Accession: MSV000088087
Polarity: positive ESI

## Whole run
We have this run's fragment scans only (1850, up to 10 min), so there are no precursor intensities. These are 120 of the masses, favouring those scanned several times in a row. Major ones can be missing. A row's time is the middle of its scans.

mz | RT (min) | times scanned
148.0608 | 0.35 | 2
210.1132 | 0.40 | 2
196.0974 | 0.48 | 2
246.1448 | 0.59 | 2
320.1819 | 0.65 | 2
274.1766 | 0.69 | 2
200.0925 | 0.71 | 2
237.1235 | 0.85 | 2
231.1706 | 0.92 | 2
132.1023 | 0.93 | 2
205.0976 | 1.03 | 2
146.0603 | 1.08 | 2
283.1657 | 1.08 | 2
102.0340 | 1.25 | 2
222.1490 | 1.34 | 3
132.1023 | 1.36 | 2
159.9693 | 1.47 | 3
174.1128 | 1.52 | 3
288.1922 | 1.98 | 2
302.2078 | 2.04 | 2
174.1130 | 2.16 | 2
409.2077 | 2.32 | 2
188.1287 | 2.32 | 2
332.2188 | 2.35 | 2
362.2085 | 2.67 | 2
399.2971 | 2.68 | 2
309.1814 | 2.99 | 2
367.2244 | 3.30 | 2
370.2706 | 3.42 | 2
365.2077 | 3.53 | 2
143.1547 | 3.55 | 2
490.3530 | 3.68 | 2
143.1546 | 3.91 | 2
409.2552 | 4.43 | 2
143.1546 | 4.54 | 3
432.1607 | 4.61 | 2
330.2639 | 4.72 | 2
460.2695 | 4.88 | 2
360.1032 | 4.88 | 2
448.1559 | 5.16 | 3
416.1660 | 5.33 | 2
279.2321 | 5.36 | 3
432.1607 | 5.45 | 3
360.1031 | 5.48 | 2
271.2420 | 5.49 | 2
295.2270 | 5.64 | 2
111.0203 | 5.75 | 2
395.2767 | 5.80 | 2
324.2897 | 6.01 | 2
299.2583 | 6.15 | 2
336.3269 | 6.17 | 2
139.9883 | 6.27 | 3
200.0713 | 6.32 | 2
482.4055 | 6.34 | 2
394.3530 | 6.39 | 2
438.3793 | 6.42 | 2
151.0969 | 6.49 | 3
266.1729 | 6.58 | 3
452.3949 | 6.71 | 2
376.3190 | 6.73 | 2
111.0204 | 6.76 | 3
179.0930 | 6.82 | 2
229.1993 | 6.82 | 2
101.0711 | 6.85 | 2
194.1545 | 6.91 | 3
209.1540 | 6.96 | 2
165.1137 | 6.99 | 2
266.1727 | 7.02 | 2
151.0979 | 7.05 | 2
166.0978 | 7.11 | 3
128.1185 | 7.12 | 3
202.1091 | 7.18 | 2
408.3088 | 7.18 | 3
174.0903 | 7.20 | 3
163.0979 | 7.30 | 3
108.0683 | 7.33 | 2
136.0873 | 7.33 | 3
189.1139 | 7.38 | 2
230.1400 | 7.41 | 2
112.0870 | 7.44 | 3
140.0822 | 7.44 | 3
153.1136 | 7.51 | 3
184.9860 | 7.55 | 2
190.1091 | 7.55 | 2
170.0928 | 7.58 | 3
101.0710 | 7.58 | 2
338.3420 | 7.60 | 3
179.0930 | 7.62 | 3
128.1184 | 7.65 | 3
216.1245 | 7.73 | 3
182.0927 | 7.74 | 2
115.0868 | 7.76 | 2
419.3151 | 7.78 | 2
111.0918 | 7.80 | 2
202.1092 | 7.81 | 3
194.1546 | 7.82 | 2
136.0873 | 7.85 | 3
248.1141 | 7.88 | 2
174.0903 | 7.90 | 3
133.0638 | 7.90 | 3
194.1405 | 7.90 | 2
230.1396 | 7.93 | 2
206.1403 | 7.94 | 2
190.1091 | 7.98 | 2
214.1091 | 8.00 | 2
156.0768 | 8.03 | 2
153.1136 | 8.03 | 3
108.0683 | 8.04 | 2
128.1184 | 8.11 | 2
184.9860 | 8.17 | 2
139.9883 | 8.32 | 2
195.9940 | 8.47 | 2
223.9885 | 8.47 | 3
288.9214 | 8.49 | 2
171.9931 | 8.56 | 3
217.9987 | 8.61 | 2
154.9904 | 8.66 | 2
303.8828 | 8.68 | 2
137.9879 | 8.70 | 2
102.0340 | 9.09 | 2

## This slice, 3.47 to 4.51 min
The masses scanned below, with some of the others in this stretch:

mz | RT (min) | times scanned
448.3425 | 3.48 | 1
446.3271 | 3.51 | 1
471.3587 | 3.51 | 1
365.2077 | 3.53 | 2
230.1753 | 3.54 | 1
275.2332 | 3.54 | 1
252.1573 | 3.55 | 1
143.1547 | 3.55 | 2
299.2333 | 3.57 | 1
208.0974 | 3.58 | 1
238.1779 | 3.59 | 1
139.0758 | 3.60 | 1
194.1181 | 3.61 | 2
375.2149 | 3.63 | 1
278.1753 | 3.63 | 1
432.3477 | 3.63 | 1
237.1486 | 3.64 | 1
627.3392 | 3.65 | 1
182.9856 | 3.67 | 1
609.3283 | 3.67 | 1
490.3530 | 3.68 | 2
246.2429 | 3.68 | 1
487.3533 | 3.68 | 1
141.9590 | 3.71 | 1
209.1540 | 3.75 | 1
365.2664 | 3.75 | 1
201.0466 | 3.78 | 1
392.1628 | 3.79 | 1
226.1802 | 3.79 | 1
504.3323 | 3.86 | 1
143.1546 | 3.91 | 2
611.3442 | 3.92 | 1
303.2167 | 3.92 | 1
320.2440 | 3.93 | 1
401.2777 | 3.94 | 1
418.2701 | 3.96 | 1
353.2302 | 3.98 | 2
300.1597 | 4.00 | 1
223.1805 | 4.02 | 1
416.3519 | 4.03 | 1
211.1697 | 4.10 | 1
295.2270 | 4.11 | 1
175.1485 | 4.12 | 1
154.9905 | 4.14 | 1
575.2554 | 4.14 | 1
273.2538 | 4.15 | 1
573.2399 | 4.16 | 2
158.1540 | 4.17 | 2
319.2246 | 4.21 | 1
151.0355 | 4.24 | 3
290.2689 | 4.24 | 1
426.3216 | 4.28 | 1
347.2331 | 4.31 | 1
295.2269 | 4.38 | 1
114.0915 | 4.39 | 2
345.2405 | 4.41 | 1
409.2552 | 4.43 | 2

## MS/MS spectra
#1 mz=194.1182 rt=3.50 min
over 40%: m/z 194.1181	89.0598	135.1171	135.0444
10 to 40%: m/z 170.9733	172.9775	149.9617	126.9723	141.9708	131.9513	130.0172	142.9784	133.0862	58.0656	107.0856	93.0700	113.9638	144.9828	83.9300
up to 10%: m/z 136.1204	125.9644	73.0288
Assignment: Ion formula C11H16NO2+; adduct and structure open. A better scan would help confirm this.

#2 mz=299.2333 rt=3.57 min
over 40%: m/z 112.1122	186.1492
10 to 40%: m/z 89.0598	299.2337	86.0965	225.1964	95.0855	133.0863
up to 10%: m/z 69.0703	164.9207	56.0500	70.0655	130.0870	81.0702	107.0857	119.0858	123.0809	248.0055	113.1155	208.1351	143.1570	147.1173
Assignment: C16H31N2O3+; most likely C16H30N2O3 as [M+H]+. No structure assigned. Likely class: Carboxylic acids and derivatives.
Peak assignments:
299.2337 precursor
225.1964 C13H25N2O+ (C3H6O2 lost)
186.1492 C10H20NO2+
147.1173 C11H15+
130.0870 C6H12NO2+
123.0809 C8H11O+
119.0858 C9H11+
112.1122 C7H14N+
107.0857 C8H11+
95.0855 C7H11+
86.0965 C5H12N+
81.0702 C6H9+
70.0655 C4H8N+
69.0703 C5H9+
56.0500 C3H6N+

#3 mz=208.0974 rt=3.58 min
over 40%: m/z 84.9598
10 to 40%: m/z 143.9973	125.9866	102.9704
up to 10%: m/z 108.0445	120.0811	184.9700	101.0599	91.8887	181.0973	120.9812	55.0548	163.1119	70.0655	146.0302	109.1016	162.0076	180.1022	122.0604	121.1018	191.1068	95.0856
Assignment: Reads as calcium adduct ion (CaC5H18N3O3+).

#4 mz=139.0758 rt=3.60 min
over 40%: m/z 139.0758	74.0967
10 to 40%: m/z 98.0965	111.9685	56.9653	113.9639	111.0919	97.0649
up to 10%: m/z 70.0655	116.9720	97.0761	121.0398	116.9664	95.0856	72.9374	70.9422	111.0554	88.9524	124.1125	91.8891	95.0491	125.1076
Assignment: Losses from the precursor: C2H2O to 97.0649, CO2 to 95.0856. Low-mass fragments fit 111.0554 C5H7N2O+, 97.0761 C5H9N2+, 97.0649 C6H9O+, 95.0856 C7H11+, 95.0491 C6H7O+, 74.0967 C4H12N+, 70.0655 C4H8N+. Possible markers: 70.0655 (proline immonium).

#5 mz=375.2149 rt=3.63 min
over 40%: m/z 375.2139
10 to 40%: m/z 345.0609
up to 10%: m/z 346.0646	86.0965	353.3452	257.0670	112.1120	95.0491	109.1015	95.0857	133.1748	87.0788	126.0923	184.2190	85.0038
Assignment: Low-mass fragments fit 112.1120 C7H14N+, 109.1015 C8H13+, 95.0857 C7H11+, 95.0491 C6H7O+, 86.0965 C5H12N+. Possible markers: 86.0965 (leucine or isoleucine immonium).

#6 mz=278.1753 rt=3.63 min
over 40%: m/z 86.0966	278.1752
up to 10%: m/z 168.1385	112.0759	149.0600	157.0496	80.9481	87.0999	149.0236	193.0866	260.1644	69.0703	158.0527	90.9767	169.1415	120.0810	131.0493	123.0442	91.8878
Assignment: Likely O=C(CCCCc1ccc(O)c(O)c1)N1CCCCC1 (C16H23NO3, [M+H]+). Likely class: Piperidines.
Peak assignments:
278.1752 precursor
168.1385 C10H18NO+
149.0600 C9H9O2+
149.0236 C8H5O3+
112.0759 C6H10NO+
86.0966 C5H12N+
Chance of each structure for C16H23NO3 [M+H]+:
O=C(CCCCc1ccc(O)c(O)c1)N1CCCCC1 0.79
something else 0.21

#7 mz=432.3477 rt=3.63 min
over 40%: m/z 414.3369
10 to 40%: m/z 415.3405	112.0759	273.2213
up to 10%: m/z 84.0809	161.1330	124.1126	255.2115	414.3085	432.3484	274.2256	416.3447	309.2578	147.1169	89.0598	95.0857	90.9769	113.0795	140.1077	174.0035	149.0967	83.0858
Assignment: [M+H]+ of C27H45NO3; a weak lead is CC1CNC2C(C)C3C(CC4C5CCC6CC(O)CCC6(C)C5CCC43C)OC2(O)C1 or something close to it. Likely class: Steroids and steroid derivatives.
Peak assignments:
432.3484 precursor
414.3369 C27H44NO2+ (H2O lost)
273.2213 C19H29O+
161.1330 C12H17+
112.0759 C6H10NO+
84.0809 C5H10N+
Chance of each structure for C27H45NO3 [M+H]+:
CC1CNC2C(C)C3C(CC4C5CCC6CC(O)CCC6(C)C5CCC43C)OC2(O)C1 0.35
CC1CNC2(CC1O)OC1CC3C4CCC5CC(O)CCC5(C)C4CCC3(C)C1C2C 0.06
Peimine, CC1CCC2N(C1)CC1C3CC4C(CC(O)C5CC(O)CCC54C)C3CCC1C2(C)O 0.03
something else 0.56

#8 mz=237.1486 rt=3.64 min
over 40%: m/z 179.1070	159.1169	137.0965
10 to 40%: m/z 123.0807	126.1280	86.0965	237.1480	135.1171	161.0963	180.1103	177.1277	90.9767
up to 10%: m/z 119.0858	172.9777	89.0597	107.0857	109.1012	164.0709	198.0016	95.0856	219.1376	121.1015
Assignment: Losses from the precursor: C2H4O2 to 177.1277. Low-mass fragments fit 159.1169 C12H15+, 137.0965 C9H13O+, 135.1171 C10H15+, 126.1280 C8H16N+, 123.0807 C8H11O+, 121.1015 C9H13+, 119.0858 C9H11+, 109.1012 C8H13+, 107.0857 C8H11+, 95.0856 C7H11+, 89.0597 C4H9O2+, 86.0965 C5H12N+. Possible markers: 86.0965 (leucine or isoleucine immonium).

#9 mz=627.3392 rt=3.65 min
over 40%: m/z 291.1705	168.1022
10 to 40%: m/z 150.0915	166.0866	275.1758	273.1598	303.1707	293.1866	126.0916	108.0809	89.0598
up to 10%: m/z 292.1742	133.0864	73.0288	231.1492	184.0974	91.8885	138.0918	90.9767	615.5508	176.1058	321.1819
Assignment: C33H47N4O8+; most likely C33H46N4O8 as [M+H]+. No structure assigned. Likely class: Tetrapyrroles and derivatives. A better scan would help confirm this.
Peak assignments:
321.1819 C17H25N2O4+
303.1707 C17H23N2O3+
293.1866 C16H25N2O3+
291.1705 C16H23N2O3+
275.1758 C16H23N2O2+
273.1598 C16H21N2O2+
231.1492 C14H19N2O+
184.0974 C9H14NO3+
168.1022 C9H14NO2+
166.0866 C9H12NO2+
150.0915 C9H12NO+
138.0918 C8H12NO+
126.0916 C7H12NO+
108.0809 C7H10N+
73.0288 C3H5O2+

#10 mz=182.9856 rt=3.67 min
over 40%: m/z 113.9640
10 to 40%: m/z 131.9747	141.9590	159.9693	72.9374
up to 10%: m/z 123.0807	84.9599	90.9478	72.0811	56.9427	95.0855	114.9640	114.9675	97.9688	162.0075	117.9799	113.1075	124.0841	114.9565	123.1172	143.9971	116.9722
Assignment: Reads as inorganic or metal-containing ion.

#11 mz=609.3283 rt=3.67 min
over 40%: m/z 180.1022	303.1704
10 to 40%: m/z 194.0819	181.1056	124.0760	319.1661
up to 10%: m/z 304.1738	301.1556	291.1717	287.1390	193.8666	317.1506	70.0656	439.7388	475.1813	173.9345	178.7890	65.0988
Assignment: C33H45N4O7+; most likely C33H44N4O7 as [M+H]+. No structure assigned. Likely class: Tetrapyrroles and derivatives.
Peak assignments:
319.1661 C17H23N2O4+
317.1506 C17H21N2O4+
303.1704 C17H23N2O3+
301.1556 C17H21N2O3+
291.1717 C16H23N2O3+
287.1390 C16H19N2O3+
194.0819 C10H12NO3+
180.1022 C10H14NO2+
124.0760 C7H10NO+
70.0656 C4H8N+

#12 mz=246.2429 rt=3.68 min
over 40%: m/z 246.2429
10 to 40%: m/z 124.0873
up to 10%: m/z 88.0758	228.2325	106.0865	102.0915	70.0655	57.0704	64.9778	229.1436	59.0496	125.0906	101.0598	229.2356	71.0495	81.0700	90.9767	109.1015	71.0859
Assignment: Ion formula C14H32NO2+; adduct and structure open. Likely class: Fatty Acyls.
Peak assignments:
246.2429 precursor
228.2325 C14H30NO+ (H2O lost)
109.1015 C8H13+
101.0598 C5H9O2+
81.0700 C6H9+
71.0859 C5H11+
71.0495 C4H7O+
59.0496 C3H7O+
57.0704 C4H9+

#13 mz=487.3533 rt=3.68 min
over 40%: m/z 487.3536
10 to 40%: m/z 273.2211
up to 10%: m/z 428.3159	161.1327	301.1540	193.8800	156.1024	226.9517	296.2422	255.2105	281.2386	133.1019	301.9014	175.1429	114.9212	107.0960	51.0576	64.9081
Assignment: Tentative composition C29H47N2O4+.

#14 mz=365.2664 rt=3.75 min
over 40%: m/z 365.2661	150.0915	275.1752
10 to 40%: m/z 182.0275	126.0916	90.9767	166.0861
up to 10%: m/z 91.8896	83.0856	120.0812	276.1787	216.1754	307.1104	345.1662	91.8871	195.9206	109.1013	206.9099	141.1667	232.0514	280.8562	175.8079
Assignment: Low-mass fragments fit 150.0915 C9H12NO+, 126.0916 C7H12NO+, 120.0812 C8H10N+, 109.1013 C8H13+, 83.0856 C6H11+. Possible markers: 120.0812 (phenylalanine immonium).

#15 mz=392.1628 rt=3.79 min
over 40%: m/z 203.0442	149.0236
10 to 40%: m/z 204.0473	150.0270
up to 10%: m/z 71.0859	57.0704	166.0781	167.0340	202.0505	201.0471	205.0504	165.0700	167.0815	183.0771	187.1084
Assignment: Low-mass fragments fit 71.0859 C5H11+, 57.0704 C4H9+.

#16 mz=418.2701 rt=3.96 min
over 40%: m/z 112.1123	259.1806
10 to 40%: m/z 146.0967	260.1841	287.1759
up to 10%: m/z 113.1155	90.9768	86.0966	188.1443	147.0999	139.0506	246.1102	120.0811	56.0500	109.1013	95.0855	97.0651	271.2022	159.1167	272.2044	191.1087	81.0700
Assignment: Tentative composition C23H36N3O4+.
Peak assignments:
287.1759 C17H23N2O2+
259.1806 C16H23N2O+
188.1443 C13H18N+
146.0967 C10H12N+
139.0506 C6H7N2O2+
120.0811 C8H10N+
112.1123 C7H14N+
86.0966 C5H12N+

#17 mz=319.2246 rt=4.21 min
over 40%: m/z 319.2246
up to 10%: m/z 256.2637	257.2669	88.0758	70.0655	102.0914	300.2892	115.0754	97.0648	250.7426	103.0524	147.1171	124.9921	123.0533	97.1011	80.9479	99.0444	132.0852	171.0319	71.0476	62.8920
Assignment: Low-mass fragments fit 115.0754 C6H11O2+, 102.0914 C5H12NO+, 99.0444 C5H7O2+, 97.1011 C7H13+, 97.0648 C6H9O+, 88.0758 C4H10NO+, 70.0655 C4H8N+. Possible markers: 70.0655 (proline immonium).

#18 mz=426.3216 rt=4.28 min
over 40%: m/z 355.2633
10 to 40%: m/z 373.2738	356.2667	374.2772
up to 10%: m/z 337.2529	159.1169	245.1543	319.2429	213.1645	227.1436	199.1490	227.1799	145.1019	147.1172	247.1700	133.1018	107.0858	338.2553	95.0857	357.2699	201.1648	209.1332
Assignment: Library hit: cholic acid; C24H40O5; [M+NH4]+; CC(CCC(=O)O)C1CCC2C3C(O)CC4CC(O)CCC4(C)C3CC(O)C12C.
Peak assignments:
373.2738 C24H37O3+ (2 H2O + NH3 lost)
355.2633 C24H35O2+
337.2529 C24H33O+
227.1799 C17H23+
227.1436 C16H19O+
213.1645 C16H21+
209.1332 C16H17+
199.1490 C15H19+
159.1169 C12H15+
147.1172 C11H15+
145.1019 C11H13+
133.1018 C10H13+
107.0858 C8H11+
95.0857 C7H11+

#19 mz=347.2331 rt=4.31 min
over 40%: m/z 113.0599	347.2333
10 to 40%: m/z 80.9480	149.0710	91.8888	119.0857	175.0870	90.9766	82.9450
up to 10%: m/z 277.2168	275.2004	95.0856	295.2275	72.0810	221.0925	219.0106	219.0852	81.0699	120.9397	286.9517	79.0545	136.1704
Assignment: C20H31N2O3+; most likely C20H30N2O3 as [M+H]+. No structure assigned. A better scan would help confirm this.
Peak assignments:
347.2333 precursor
277.2168 C18H29O2+ (C2H2N2O lost)
275.2004 C18H27O2+ (C2H4N2O lost)
221.0925 C11H13N2O3+
175.0870 C10H11N2O+
149.0710 C8H9N2O+
119.0857 C9H11+
113.0599 C6H9O2+
95.0856 C7H11+
81.0699 C6H9+
79.0545 C6H7+
72.0810 C4H10N+

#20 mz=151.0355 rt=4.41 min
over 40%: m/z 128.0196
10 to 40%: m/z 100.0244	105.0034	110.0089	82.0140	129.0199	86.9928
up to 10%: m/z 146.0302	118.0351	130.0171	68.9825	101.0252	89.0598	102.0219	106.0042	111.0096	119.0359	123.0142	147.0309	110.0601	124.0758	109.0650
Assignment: Reads as magnesium adduct ion (MgC5H7N2O2+).

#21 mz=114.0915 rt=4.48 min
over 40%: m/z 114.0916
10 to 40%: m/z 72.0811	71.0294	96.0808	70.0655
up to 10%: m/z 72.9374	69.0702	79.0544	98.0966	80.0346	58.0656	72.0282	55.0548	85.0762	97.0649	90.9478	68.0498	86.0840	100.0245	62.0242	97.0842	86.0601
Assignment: C6H12NO+; most likely C6H11NO as [M+H]+. No structure assigned.
Peak assignments:
114.0916 precursor
97.0649 C6H9O+ (NH3 lost)
96.0808 C6H10N+ (H2O lost)
86.0601 C4H8NO+ (C2H4 lost)
79.0544 C6H7+ (H2O + NH3 lost)
72.0811 C4H10N+ (C2H2O lost)
70.0655 C4H8N+ (C2H4O lost)
69.0702 C5H9+ (CH3NO lost)
68.0498 C4H6N+ (C2H6O lost)
58.0656 C3H8N+ (C3H4O lost)
55.0548 C4H7+ (C2H5NO lost)
Chance of each structure for C6H11NO [M+H]+:
3-iminohexan-2-one, CCCC(=N)C(C)=O 0.08
2-Acetylpyrrolidine, CC(=O)C1CCCN1 0.05
5-iminohexan-2-one, CC(=N)CCC(C)=O 0.03
something else 0.84

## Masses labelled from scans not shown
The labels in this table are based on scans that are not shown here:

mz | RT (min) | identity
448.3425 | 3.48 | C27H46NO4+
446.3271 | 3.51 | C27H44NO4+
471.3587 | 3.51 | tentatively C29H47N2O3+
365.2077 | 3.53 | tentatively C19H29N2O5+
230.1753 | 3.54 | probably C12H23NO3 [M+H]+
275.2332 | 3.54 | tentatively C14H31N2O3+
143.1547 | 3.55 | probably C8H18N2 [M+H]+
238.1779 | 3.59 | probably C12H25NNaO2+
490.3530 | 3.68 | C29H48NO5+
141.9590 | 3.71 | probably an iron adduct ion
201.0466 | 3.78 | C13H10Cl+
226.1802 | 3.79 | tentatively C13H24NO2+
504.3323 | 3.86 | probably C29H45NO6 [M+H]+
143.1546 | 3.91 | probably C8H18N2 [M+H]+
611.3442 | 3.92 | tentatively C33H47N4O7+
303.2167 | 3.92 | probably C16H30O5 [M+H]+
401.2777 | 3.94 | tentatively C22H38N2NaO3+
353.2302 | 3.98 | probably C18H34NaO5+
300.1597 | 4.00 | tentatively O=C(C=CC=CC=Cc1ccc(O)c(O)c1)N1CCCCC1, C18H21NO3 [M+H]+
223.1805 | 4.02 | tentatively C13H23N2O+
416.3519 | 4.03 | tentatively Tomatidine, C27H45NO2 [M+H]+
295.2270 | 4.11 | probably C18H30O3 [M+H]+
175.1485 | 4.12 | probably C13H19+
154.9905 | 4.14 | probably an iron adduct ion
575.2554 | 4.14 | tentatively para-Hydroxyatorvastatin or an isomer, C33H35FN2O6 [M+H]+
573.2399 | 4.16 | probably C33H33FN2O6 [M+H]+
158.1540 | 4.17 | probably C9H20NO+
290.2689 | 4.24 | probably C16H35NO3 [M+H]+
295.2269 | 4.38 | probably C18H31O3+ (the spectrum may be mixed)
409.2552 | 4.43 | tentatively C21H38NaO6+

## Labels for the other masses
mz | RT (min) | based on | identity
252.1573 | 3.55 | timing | probably [M+Na]+ of the molecule that gives 230.1753 (C12H23NO3)
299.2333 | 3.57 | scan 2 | probably C16H30N2O3 [M+H]+
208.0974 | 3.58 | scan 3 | probably a calcium adduct ion
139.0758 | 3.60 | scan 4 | unassigned
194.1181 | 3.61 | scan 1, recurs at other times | probably C11H16NO2+ (perhaps background, or a peak's tail)
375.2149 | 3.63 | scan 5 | unassigned
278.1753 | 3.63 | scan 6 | likely O=C(CCCCc1ccc(O)c(O)c1)N1CCCCC1, C16H23NO3 [M+H]+
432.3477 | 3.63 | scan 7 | tentatively CC1CNC2C(C)C3C(CC4C5CCC6CC(O)CCC6(C)C5CCC43C)OC2(O)C1 or an isomer, C27H45NO3 [M+H]+
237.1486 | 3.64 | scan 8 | unassigned
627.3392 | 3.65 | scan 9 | probably C33H46N4O8 [M+H]+
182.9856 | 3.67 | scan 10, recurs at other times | probably an inorganic or metal-containing ion (perhaps background, or a peak's tail)
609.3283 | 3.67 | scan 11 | probably C33H44N4O7 [M+H]+
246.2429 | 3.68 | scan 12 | C14H32NO2+
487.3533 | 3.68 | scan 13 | tentatively C29H47N2O4+
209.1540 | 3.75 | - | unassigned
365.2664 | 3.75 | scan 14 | unassigned
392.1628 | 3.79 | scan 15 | unassigned
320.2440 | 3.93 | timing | probably [M+NH4]+ of the molecule that gives 303.2167 (C16H30O5)
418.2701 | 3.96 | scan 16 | tentatively C23H36N3O4+
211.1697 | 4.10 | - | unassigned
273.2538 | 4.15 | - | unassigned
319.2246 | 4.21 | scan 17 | unassigned
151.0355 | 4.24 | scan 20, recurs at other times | probably a magnesium adduct ion (perhaps background, or a peak's tail)
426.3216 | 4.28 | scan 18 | putatively cholic acid, C24H40O5 [M+NH4]+
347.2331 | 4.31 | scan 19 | probably C20H30N2O3 [M+H]+
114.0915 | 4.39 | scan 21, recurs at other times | probably C6H11NO [M+H]+ (perhaps background, or a peak's tail)
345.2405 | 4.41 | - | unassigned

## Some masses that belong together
- At 3.54 min, 2 masses probably come from one molecule, C12H23NO3: 230.1753 [M+H]+ and 252.1573 [M+Na]+.
- At 3.92 min, 2 masses probably come from one molecule, C16H30O5: 303.2167 [M+H]+ and 320.2440 [M+NH4]+.